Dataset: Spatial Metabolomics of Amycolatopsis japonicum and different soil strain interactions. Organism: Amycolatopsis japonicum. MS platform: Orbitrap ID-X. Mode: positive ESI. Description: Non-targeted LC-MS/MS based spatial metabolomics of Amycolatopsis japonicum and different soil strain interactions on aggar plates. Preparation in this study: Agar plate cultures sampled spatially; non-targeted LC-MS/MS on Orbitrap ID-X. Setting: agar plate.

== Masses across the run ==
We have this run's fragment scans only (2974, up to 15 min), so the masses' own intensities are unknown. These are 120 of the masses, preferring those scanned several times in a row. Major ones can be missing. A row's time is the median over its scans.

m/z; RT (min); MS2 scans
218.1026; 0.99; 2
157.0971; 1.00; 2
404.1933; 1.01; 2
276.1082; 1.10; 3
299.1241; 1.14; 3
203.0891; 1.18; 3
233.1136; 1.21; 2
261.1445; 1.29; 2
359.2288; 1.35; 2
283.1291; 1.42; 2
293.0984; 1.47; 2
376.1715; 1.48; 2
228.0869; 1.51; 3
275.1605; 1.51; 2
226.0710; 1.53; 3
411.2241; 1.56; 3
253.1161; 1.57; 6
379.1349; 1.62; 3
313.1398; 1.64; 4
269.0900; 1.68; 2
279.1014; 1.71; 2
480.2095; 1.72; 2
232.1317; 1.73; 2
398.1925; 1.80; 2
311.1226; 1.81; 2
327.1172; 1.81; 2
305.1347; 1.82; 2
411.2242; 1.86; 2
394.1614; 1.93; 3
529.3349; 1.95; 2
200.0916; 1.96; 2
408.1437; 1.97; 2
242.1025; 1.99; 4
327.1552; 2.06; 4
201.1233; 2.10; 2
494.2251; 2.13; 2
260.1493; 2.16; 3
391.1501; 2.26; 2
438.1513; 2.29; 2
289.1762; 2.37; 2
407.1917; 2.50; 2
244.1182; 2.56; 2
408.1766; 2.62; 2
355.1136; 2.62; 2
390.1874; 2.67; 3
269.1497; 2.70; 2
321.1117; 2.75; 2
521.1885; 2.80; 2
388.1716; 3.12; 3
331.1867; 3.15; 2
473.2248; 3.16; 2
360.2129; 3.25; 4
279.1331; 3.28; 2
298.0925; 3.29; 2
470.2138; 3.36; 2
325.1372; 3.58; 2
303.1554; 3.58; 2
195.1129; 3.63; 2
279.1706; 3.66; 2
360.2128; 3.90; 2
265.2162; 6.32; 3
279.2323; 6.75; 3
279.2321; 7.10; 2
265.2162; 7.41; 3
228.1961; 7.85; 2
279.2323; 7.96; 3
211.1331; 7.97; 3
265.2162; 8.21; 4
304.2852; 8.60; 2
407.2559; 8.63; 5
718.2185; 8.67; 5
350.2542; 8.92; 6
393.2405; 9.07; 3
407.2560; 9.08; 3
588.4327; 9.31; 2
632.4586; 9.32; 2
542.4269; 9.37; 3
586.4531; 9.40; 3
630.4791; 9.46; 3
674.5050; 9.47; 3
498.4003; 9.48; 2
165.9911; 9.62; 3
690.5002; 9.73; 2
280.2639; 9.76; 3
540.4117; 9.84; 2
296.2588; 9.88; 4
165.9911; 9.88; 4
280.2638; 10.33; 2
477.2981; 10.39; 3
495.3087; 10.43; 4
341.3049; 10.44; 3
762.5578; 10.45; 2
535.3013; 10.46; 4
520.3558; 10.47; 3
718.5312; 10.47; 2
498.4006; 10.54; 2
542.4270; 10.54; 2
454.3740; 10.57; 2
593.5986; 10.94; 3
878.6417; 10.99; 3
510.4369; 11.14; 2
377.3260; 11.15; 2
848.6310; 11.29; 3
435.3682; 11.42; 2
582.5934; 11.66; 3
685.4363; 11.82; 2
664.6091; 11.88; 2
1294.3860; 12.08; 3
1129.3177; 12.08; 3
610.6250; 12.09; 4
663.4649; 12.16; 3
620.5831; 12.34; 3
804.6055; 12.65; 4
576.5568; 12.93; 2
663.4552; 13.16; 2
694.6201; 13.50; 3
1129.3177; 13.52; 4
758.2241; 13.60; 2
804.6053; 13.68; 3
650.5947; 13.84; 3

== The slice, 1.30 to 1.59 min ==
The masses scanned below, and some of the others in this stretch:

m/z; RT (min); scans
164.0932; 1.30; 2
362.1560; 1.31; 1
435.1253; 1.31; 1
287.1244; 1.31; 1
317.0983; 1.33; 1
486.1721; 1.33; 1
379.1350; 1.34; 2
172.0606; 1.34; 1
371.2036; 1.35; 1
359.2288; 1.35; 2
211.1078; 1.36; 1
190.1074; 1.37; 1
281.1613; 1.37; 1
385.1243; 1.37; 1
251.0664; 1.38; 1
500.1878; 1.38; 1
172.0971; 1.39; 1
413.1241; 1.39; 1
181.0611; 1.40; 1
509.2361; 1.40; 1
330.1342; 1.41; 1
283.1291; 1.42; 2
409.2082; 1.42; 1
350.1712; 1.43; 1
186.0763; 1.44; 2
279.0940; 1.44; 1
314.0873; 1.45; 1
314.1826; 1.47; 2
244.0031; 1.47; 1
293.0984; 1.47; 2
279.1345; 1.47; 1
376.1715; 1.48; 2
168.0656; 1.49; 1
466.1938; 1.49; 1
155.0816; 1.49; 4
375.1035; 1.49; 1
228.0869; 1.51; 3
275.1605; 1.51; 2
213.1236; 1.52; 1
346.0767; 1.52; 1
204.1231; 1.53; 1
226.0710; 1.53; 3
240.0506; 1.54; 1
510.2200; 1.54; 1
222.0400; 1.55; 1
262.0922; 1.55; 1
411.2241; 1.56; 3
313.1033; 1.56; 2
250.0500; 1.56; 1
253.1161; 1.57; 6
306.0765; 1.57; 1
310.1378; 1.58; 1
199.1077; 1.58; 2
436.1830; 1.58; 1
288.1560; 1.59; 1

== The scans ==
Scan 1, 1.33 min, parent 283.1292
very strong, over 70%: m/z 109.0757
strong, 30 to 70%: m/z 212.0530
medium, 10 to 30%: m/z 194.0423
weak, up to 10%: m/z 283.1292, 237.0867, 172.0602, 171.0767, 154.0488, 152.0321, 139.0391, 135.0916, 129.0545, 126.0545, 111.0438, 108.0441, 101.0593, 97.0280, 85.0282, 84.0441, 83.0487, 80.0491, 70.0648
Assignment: Tentative composition C13H19N2O5+. A better scan would help confirm this.
Fragment ions:
- 283.1292: C13H19N2O5+ precursor
- 237.0867: C11H13N2O4+
- 172.0602: C7H10NO4+
- 154.0488: C7H8NO3+
- 135.0916: C8H11N2+
- 129.0545: C6H9O3+
- 126.0545: C6H8NO2+
- 111.0438: C6H7O2+
- 109.0757: C6H9N2+
- 108.0441: C6H6NO+
- 101.0593: C5H9O2+
- 97.0280: C5H5O2+
- 84.0441: C4H6NO+
- 83.0487: C5H7O+

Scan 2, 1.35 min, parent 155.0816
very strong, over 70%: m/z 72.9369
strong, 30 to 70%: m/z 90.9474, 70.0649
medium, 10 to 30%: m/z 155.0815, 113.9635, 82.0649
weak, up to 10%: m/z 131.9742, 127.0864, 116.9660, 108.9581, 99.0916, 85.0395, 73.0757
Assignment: Composition C7H11N2O2+; not identified further. Some main peaks are unassigned, so the spectrum may be mixed.

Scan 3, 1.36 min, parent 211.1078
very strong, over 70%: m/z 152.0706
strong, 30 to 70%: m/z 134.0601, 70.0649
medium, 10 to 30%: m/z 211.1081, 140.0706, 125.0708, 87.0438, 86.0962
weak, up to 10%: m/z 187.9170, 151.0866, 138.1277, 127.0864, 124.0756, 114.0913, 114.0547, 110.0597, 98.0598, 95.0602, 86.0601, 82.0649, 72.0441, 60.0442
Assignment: [M+H]+ of C10H14N2O3; best candidate, uncertain: CC(=O)NCc1c(CO)cnc(C)c1O.
Ranked candidates for C10H14N2O3 [M+H]+:
- CC(=O)NCc1c(CO)cnc(C)c1O, p=0.58
- CC(=O)NCc1c(C)cc(C)n(O)c1=O, p=0.04
- none of these, p=0.38
Fragment ions:
- 211.1081: C10H15N2O3+ precursor
- 152.0706: C8H10NO2+
- 151.0866: C8H11N2O+
- 140.0706: C7H10NO2+
- 134.0601: C8H8NO+
- 125.0708: C6H9N2O+
- 124.0756: C7H10NO+
- 98.0598: C5H8NO+
- 87.0438: C4H7O2+
- 86.0962: C5H12N+
- 70.0649: C4H8N+

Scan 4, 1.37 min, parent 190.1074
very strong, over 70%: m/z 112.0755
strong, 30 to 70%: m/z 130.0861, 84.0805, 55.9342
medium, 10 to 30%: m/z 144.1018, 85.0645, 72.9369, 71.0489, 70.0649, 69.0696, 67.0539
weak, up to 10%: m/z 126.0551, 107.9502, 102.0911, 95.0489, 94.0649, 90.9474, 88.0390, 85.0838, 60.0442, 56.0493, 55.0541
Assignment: Composition C8H16NO4+; not identified further.
Fragment ions:
- 144.1018: C7H14NO2+
- 130.0861: C6H12NO2+
- 126.0551: C6H8NO2+
- 112.0755: C6H10NO+
- 102.0911: C5H12NO+
- 95.0489: C6H7O+
- 94.0649: C6H8N+
- 88.0390: C3H6NO2+
- 85.0645: C5H9O+
- 84.0805: C5H10N+
- 71.0489: C4H7O+
- 70.0649: C4H8N+
- 69.0696: C5H9+
- 67.0539: C5H7+
- 60.0442: C2H6NO+
- 56.0493: C3H6N+
- 55.0541: C4H7+

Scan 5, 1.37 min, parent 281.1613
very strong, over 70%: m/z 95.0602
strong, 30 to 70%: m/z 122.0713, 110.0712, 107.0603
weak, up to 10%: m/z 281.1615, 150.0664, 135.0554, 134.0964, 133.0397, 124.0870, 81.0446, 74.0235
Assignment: C13H21N4O3+; most likely C13H20N4O3 as [M+H]+. No structure assigned. Class: Carboxylic acids and derivatives.
Fragment ions:
- 281.1615: C13H21N4O3+ precursor
- 150.0664: C7H8N3O+
- 133.0397: C7H5N2O+
- 124.0870: C6H10N3+
- 122.0713: C6H8N3+
- 110.0712: C5H8N3+
- 107.0603: C6H7N2+
- 95.0602: C5H7N2+

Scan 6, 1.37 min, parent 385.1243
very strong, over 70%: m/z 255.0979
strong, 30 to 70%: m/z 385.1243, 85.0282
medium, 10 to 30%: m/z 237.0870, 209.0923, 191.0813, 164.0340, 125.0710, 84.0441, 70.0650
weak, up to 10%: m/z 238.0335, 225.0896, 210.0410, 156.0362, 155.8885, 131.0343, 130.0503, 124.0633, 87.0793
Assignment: C16H21N2O9+; most likely C16H20N2O9 as [M+H]+. No structure assigned.
Fragment ions:
- 385.1243: C16H21N2O9+ precursor
- 255.0979: C11H15N2O5+
- 238.0335: C10H8NO6+
- 237.0870: C11H13N2O4+
- 209.0923: C10H13N2O3+
- 191.0813: C10H11N2O2+
- 164.0340: C8H6NO3+
- 131.0343: C5H7O4+
- 130.0503: C5H8NO3+
- 125.0710: C6H9N2O+
- 85.0282: C4H5O2+
- 84.0441: C4H6NO+
- 70.0650: C4H8N+

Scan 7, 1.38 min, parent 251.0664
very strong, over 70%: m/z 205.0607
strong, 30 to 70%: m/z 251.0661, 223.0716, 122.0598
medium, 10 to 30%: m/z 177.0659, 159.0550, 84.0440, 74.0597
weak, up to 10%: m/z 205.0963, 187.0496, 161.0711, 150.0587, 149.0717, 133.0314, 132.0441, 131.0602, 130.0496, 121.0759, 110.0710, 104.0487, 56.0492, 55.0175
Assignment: C11H11N2O5+; most likely C11H10N2O5 as [M+H]+. No structure assigned.
Fragment ions:
- 251.0661: C11H11N2O5+ precursor
- 223.0716: C10H11N2O4+
- 205.0607: C10H9N2O3+
- 187.0496: C10H7N2O2+
- 177.0659: C9H9N2O2+
- 159.0550: C9H7N2O+
- 131.0602: C8H7N2+
- 130.0496: C5H8NO3+
- 122.0598: C7H8NO+
- 84.0440: C4H6NO+
- 56.0492: C3H6N+

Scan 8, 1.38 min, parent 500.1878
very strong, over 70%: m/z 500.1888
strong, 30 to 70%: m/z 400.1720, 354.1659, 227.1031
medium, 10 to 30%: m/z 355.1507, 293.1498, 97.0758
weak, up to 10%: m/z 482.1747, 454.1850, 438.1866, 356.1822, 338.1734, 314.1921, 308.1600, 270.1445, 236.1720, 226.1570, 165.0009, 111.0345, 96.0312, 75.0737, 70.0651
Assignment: Tentative formulas, best first: C21H30N3O11+ 0.74. Top candidate: [M+H]+ of C21H29N3O11. Under C21H30N3O11+: assigned ions: 482.1747 C21H28N3O10+, 438.1866 C20H28N3O8+, 400.1720 C17H26N3O8+, 356.1822 C16H26N3O6+, 355.1507 C16H23N2O7+, 354.1659 C16H24N3O6+, 308.1600 C15H22N3O4+, 293.1498 C15H21N2O4+, 270.1445 C12H20N3O4+, 227.1031 C10H15N2O4+, 97.0758 C5H9N2+, 70.0651 C4H8N+. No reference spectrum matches.

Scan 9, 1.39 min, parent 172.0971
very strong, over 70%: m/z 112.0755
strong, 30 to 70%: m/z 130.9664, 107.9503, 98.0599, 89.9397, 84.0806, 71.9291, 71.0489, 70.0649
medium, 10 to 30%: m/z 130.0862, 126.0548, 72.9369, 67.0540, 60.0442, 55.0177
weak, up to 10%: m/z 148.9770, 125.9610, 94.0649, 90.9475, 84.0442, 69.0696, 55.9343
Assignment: Composition C8H14NO3+; not identified further.
Fragment ions:
- 130.0862: C6H12NO2+
- 126.0548: C6H8NO2+
- 112.0755: C6H10NO+
- 98.0599: C5H8NO+
- 94.0649: C6H8N+
- 84.0806: C5H10N+
- 84.0442: C4H6NO+
- 71.0489: C4H7O+
- 70.0649: C4H8N+
- 69.0696: C5H9+
- 67.0540: C5H7+
- 60.0442: C2H6NO+
- 55.0177: C3H3O+

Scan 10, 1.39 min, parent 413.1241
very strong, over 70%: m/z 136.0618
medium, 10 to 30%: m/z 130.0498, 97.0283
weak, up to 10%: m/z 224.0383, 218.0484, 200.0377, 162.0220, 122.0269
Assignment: C15H21N6O6S+; most likely C15H20N6O6S as [M+H]+. No structure assigned. Class: 5'-deoxyribonucleosides.
Ranked candidates for C15H20N6O6S [M+H]+:
- CC(=O)NC(CSCC1OC(n2cnc3c(N)ncnc32)C(O)C1O)C(=O)O (in silico), p=0.22
- none of these, p=0.78
Fragment ions:
- 200.0377: C8H10NO3S+
- 162.0220: C5H8NO3S+
- 136.0618: C5H6N5+
- 130.0498: C5H8NO3+
- 97.0283: C5H5O2+

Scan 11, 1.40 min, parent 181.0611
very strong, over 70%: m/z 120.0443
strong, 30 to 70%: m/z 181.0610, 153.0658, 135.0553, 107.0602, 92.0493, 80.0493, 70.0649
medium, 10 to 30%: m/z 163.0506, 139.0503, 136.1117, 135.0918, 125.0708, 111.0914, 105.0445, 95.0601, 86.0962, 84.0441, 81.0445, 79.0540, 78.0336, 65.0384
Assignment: Composition C8H9N2O3+; not identified further.
Fragment ions:
- 181.0610: C8H9N2O3+ precursor
- 163.0506: C8H7N2O2+
- 153.0658: C7H9N2O2+
- 139.0503: C6H7N2O2+
- 135.0553: C7H7N2O+
- 125.0708: C6H9N2O+
- 120.0443: C7H6NO+
- 107.0602: C6H7N2+
- 105.0445: C6H5N2+
- 95.0601: C5H7N2+
- 92.0493: C6H6N+
- 84.0441: C4H6NO+
- 81.0445: C4H5N2+
- 80.0493: C5H6N+
- 79.0540: C6H7+
- 78.0336: C5H4N+
- 65.0384: C5H5+

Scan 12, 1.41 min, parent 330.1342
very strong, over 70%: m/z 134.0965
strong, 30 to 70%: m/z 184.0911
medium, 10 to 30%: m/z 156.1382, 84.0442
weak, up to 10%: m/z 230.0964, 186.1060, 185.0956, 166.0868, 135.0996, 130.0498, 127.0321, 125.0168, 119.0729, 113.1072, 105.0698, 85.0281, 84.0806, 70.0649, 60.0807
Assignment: C18H20NO5+; most likely C18H19NO5 as [M+H]+. No structure assigned.
Fragment ions:
- 166.0868: C9H12NO2+
- 134.0965: C9H12N+
- 130.0498: C5H8NO3+
- 84.0806: C5H10N+
- 84.0442: C4H6NO+
- 60.0807: C3H10N+

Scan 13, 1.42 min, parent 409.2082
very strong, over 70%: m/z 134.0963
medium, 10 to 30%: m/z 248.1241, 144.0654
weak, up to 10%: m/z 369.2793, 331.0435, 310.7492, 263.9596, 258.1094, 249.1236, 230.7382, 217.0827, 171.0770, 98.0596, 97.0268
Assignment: C19H29N4O6+; most likely C19H28N4O6 as [M+H]+. No structure assigned.
Ranked candidates for C19H28N4O6 [M+H]+:
- CNC(Cc1ccccc1)C(=O)NC(CO)C(=O)NC(CCCC(N)=O)C(=O)O (in silico), p=0.09
- CNC(Cc1ccccc1)C(=O)NC(CCN)C(=O)NC(CCC(=O)O)C(=O)O (in silico), p=0.04
- none of these, p=0.87
Fragment ions:
- 249.1236: C13H17N2O3+
- 248.1241: C9H18N3O5+
- 171.0770: C7H11N2O3+
- 144.0654: C6H10NO3+
- 134.0963: C9H12N+
- 98.0596: C5H8NO+

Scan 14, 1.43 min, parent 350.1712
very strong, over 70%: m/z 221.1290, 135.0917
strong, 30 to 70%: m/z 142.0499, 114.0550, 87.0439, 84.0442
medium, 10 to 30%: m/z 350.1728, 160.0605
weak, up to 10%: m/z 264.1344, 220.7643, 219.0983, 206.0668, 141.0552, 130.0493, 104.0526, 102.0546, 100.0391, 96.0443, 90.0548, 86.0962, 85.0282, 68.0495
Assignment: Tentative composition C17H24N3O5+. Another ion of the same compound would help confirm this.
Fragment ions:
- 350.1728: C17H24N3O5+ precursor
- 264.1344: C13H18N3O3+
- 221.1290: C12H17N2O2+
- 160.0605: C6H10NO4+
- 142.0499: C6H8NO3+
- 141.0552: C7H9O3+
- 135.0917: C8H11N2+
- 130.0493: C5H8NO3+
- 114.0550: C5H8NO2+
- 102.0546: C4H8NO2+
- 100.0391: C4H6NO2+
- 96.0443: C5H6NO+
- 90.0548: C3H8NO2+
- 87.0439: C4H7O2+
- 86.0962: C5H12N+
- 85.0282: C4H5O2+
- 84.0442: C4H6NO+
- 68.0495: C4H6N+

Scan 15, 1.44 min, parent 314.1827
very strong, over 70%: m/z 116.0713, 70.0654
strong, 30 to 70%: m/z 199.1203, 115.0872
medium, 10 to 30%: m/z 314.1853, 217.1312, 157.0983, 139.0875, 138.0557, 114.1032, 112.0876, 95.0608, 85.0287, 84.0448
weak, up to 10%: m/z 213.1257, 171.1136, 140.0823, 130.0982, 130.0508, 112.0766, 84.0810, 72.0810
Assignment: C13H24N5O4+; most likely C13H23N5O4 as [M+H]+. No structure assigned. Class: Polypeptides.
Ranked candidates for C13H23N5O4 [M+H]+:
- CC(=O)NC(CCCNC(=N)N)C(=O)N1CCCC1C(=O)O (in silico), p=0.21
- none of these, p=0.79
Fragment ions:
- 314.1853: C13H24N5O4+ precursor
- 171.1136: C8H15N2O2+
- 140.0823: C6H10N3O+
- 138.0557: C7H8NO2+
- 130.0982: C5H12N3O+
- 116.0713: C5H10NO2+
- 115.0872: C5H11N2O+
- 114.1032: C5H12N3+
- 112.0876: C5H10N3+
- 95.0608: C5H7N2+
- 85.0287: C4H5O2+
- 84.0810: C5H10N+
- 84.0448: C4H6NO+
- 72.0810: C4H10N+
- 70.0654: C4H8N+

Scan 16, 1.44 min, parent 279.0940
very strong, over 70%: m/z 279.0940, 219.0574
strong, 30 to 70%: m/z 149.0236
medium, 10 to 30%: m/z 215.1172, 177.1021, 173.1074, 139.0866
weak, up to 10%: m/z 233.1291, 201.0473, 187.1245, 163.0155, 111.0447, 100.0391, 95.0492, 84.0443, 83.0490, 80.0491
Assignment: Tentative composition C18H16OP+. A better scan would help confirm this. Some main peaks are unassigned, so the spectrum may be mixed.

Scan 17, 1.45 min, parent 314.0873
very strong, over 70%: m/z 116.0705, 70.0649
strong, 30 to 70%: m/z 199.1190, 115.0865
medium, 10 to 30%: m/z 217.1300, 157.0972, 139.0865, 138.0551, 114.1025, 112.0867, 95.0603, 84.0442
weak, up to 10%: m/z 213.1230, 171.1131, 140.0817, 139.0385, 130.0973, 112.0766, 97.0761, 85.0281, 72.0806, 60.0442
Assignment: Mass differences fit C6H8O6 to 138.0551. By mass alone: 139.0865 C7H11N2O+, 138.0551 C7H8NO2+, 130.0973 C5H12N3O+, 116.0705 C5H10NO2+, 112.0867 C5H10N3+, 95.0603 C5H7N2+, 85.0281 C4H5O2+, 84.0442 C4H6NO+, 72.0806 C4H10N+, 70.0649 C4H8N+, 60.0442 C2H6NO+. No confident formula. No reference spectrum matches.

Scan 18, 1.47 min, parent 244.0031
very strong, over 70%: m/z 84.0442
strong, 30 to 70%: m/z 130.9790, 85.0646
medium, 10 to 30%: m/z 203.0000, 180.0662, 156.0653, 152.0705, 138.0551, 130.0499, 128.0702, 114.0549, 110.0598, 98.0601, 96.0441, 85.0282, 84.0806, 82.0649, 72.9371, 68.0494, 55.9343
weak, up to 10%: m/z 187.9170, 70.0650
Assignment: By mass alone: 96.0441 C5H6NO+, 85.0282 C4H5O2+. No confident formula. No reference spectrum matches.

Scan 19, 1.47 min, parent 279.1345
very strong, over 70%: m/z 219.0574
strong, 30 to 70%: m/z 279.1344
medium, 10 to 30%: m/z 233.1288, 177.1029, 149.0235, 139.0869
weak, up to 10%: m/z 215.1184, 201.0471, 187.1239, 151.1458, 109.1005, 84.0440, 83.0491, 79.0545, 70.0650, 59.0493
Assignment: Composition C14H19N2O4+; not identified further. A better scan would help confirm this.

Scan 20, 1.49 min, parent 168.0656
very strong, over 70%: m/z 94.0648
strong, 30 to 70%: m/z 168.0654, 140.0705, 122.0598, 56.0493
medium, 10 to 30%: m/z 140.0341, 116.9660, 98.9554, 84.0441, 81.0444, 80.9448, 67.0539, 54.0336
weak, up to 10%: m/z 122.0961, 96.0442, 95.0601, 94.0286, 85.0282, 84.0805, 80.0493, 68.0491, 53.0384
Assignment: Composition C8H10NO3+; not identified further.
Fragment ions:
- 168.0654: C8H10NO3+ precursor
- 140.0705: C7H10NO2+
- 140.0341: C6H6NO3+
- 122.0598: C7H8NO+
- 96.0442: C5H6NO+
- 94.0648: C6H8N+
- 94.0286: C5H4NO+
- 85.0282: C4H5O2+
- 84.0805: C5H10N+
- 84.0441: C4H6NO+
- 80.0493: C5H6N+
- 68.0491: C4H6N+
- 67.0539: C5H7+
- 56.0493: C3H6N+
- 54.0336: C3H4N+
- 53.0384: C4H5+

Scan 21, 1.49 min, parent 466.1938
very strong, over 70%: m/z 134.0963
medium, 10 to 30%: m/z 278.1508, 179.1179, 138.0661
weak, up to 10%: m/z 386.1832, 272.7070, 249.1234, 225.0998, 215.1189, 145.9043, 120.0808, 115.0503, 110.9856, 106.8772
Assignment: By mass alone: 138.0661 C6H8N3O+, 134.0963 C9H12N+. Tentative formulas, best first: C20H28N5O8+ 0.17. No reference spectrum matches.

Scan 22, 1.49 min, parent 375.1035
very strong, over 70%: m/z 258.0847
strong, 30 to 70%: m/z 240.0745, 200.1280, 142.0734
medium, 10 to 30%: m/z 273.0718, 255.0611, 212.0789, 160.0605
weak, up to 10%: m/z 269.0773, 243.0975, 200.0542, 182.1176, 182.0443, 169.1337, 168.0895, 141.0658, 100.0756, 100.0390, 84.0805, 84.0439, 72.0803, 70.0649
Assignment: C14H19N2O10+; most likely C14H18N2O10 as [M+H]+. No structure assigned.
Fragment ions:
- 273.0718: C10H13N2O7+
- 269.0773: C11H13N2O6+
- 258.0847: C10H14N2O6+•
- 255.0611: C10H11N2O6+
- 243.0975: C10H15N2O5+
- 240.0745: C10H12N2O5+•
- 212.0789: C9H12N2O4+•
- 200.0542: C8H10NO5+
- 182.1176: C10H16NO2+
- 182.0443: C8H8NO4+
- 160.0605: C6H10NO4+
- 141.0658: C6H9N2O2+
- 100.0756: C5H10NO+
- 100.0390: C4H6NO2+
- 84.0805: C5H10N+
- 84.0439: C4H6NO+
- 72.0803: C4H10N+
- 70.0649: C4H8N+

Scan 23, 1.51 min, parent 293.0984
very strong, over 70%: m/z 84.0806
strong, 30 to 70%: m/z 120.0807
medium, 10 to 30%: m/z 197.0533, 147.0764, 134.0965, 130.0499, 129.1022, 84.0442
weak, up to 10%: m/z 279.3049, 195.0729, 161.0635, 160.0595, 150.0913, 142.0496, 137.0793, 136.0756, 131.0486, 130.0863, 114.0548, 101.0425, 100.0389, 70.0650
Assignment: Tentative composition C10H17N2O8+. Class: Carboxylic acids and derivatives.
Fragment ions:
- 160.0595: C6H10NO4+
- 150.0913: C9H12NO+
- 147.0764: C5H11N2O3+
- 136.0756: C8H10NO+
- 134.0965: C9H12N+
- 130.0863: C6H12NO2+
- 130.0499: C5H8NO3+
- 129.1022: C6H13N2O+
- 120.0807: C8H10N+
- 114.0548: C5H8NO2+
- 100.0389: C4H6NO2+
- 84.0806: C5H10N+
- 84.0442: C4H6NO+

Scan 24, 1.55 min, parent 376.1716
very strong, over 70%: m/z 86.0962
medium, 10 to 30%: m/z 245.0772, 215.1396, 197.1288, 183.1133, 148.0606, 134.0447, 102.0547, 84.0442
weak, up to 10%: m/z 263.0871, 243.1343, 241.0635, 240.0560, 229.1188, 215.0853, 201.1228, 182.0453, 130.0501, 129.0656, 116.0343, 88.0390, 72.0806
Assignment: Tentatively Ile-Glu-Asp, CCC(C)C(N)C(=O)NC(CCC(=O)O)C(=O)NC(CC(=O)O)C(=O)O or a related isomer (C15H25N3O8, [M+H]+). Class: Polypeptides.
Ranked candidates for C15H25N3O8 [M+H]+:
- Ile-Glu-Asp, CCC(C)C(N)C(=O)NC(CCC(=O)O)C(=O)NC(CC(=O)O)C(=O)O, p=0.33
- Leu-Glu-Asp, CC(C)CC(N)C(=O)NC(CCC(=O)O)C(=O)NC(CC(=O)O)C(=O)O, p=0.05
- none of these, p=0.62
Fragment ions:
- 263.0871: C9H15N2O7+
- 245.0772: C9H13N2O6+
- 243.1343: C11H19N2O4+
- 229.1188: C10H17N2O4+
- 215.1396: C10H19N2O3+
- 201.1228: C9H17N2O3+
- 197.1288: C10H17N2O2+
- 183.1133: C9H15N2O2+
- 148.0606: C5H10NO4+
- 134.0447: C4H8NO4+
- 130.0501: C5H8NO3+
- 129.0656: C5H9N2O2+
- 102.0547: C4H8NO2+
- 88.0390: C3H6NO2+
- 86.0962: C5H12N+
- 84.0442: C4H6NO+
- 72.0806: C4H10N+

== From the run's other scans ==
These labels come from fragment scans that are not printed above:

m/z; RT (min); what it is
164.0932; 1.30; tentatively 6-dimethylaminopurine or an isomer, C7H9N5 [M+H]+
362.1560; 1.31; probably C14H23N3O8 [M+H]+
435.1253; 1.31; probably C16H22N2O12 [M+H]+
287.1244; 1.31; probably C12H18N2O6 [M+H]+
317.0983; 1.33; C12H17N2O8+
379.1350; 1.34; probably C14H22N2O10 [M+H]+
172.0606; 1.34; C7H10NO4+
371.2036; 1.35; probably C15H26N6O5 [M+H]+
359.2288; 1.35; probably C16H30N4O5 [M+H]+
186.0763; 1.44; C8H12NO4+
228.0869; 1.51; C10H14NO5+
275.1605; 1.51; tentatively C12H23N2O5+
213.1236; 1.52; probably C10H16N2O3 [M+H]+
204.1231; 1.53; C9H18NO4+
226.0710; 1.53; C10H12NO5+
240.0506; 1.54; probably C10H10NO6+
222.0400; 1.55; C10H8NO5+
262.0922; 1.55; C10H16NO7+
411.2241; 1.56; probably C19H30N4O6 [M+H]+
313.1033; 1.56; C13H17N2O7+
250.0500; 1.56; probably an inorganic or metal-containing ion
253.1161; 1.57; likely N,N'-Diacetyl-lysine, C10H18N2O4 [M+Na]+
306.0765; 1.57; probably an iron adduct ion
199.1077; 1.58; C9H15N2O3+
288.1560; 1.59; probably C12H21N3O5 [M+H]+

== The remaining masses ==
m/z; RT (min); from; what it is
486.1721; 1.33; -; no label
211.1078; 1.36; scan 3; tentatively CC(=O)NCc1c(CO)cnc(C)c1O, C10H14N2O3 [M+H]+
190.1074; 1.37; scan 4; C8H16NO4+
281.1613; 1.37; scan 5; probably C13H20N4O3 [M+H]+
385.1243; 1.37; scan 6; probably C16H20N2O9 [M+H]+
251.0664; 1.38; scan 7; probably C11H10N2O5 [M+H]+
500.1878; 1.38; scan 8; no label
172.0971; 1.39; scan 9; C8H14NO3+
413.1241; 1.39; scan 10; probably C15H20N6O6S [M+H]+
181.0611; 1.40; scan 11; C8H9N2O3+
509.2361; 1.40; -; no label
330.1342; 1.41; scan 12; probably C18H19NO5 [M+H]+
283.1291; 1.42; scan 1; tentatively C13H19N2O5+
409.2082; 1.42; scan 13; probably C19H28N4O6 [M+H]+
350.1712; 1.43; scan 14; tentatively C17H24N3O5+
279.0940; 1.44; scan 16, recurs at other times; tentatively C18H16OP+ (the spectrum may be mixed) (perhaps background, or a peak's tail)
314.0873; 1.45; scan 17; no label
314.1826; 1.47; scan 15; probably C13H23N5O4 [M+H]+
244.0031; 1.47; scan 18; no label
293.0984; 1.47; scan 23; tentatively C10H17N2O8+
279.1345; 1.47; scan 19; probably C14H19N2O4+
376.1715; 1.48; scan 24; tentatively Ile-Glu-Asp or an isomer, C15H25N3O8 [M+H]+
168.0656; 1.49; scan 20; C8H10NO3+
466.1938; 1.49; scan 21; no label
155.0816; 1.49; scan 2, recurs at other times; probably C7H11N2O2+ (the spectrum may be mixed) (perhaps background, or a peak's tail)
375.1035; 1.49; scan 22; probably C14H18N2O10 [M+H]+
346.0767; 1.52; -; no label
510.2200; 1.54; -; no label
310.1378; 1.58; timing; probably [M+Na]+ of the molecule that gives 288.1560 (C12H21N3O5)
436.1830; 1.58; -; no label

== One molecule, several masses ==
- At 1.59 min, 2 masses probably come from one molecule, C12H21N3O5: 288.1560 [M+H]+ and 310.1378 [M+Na]+.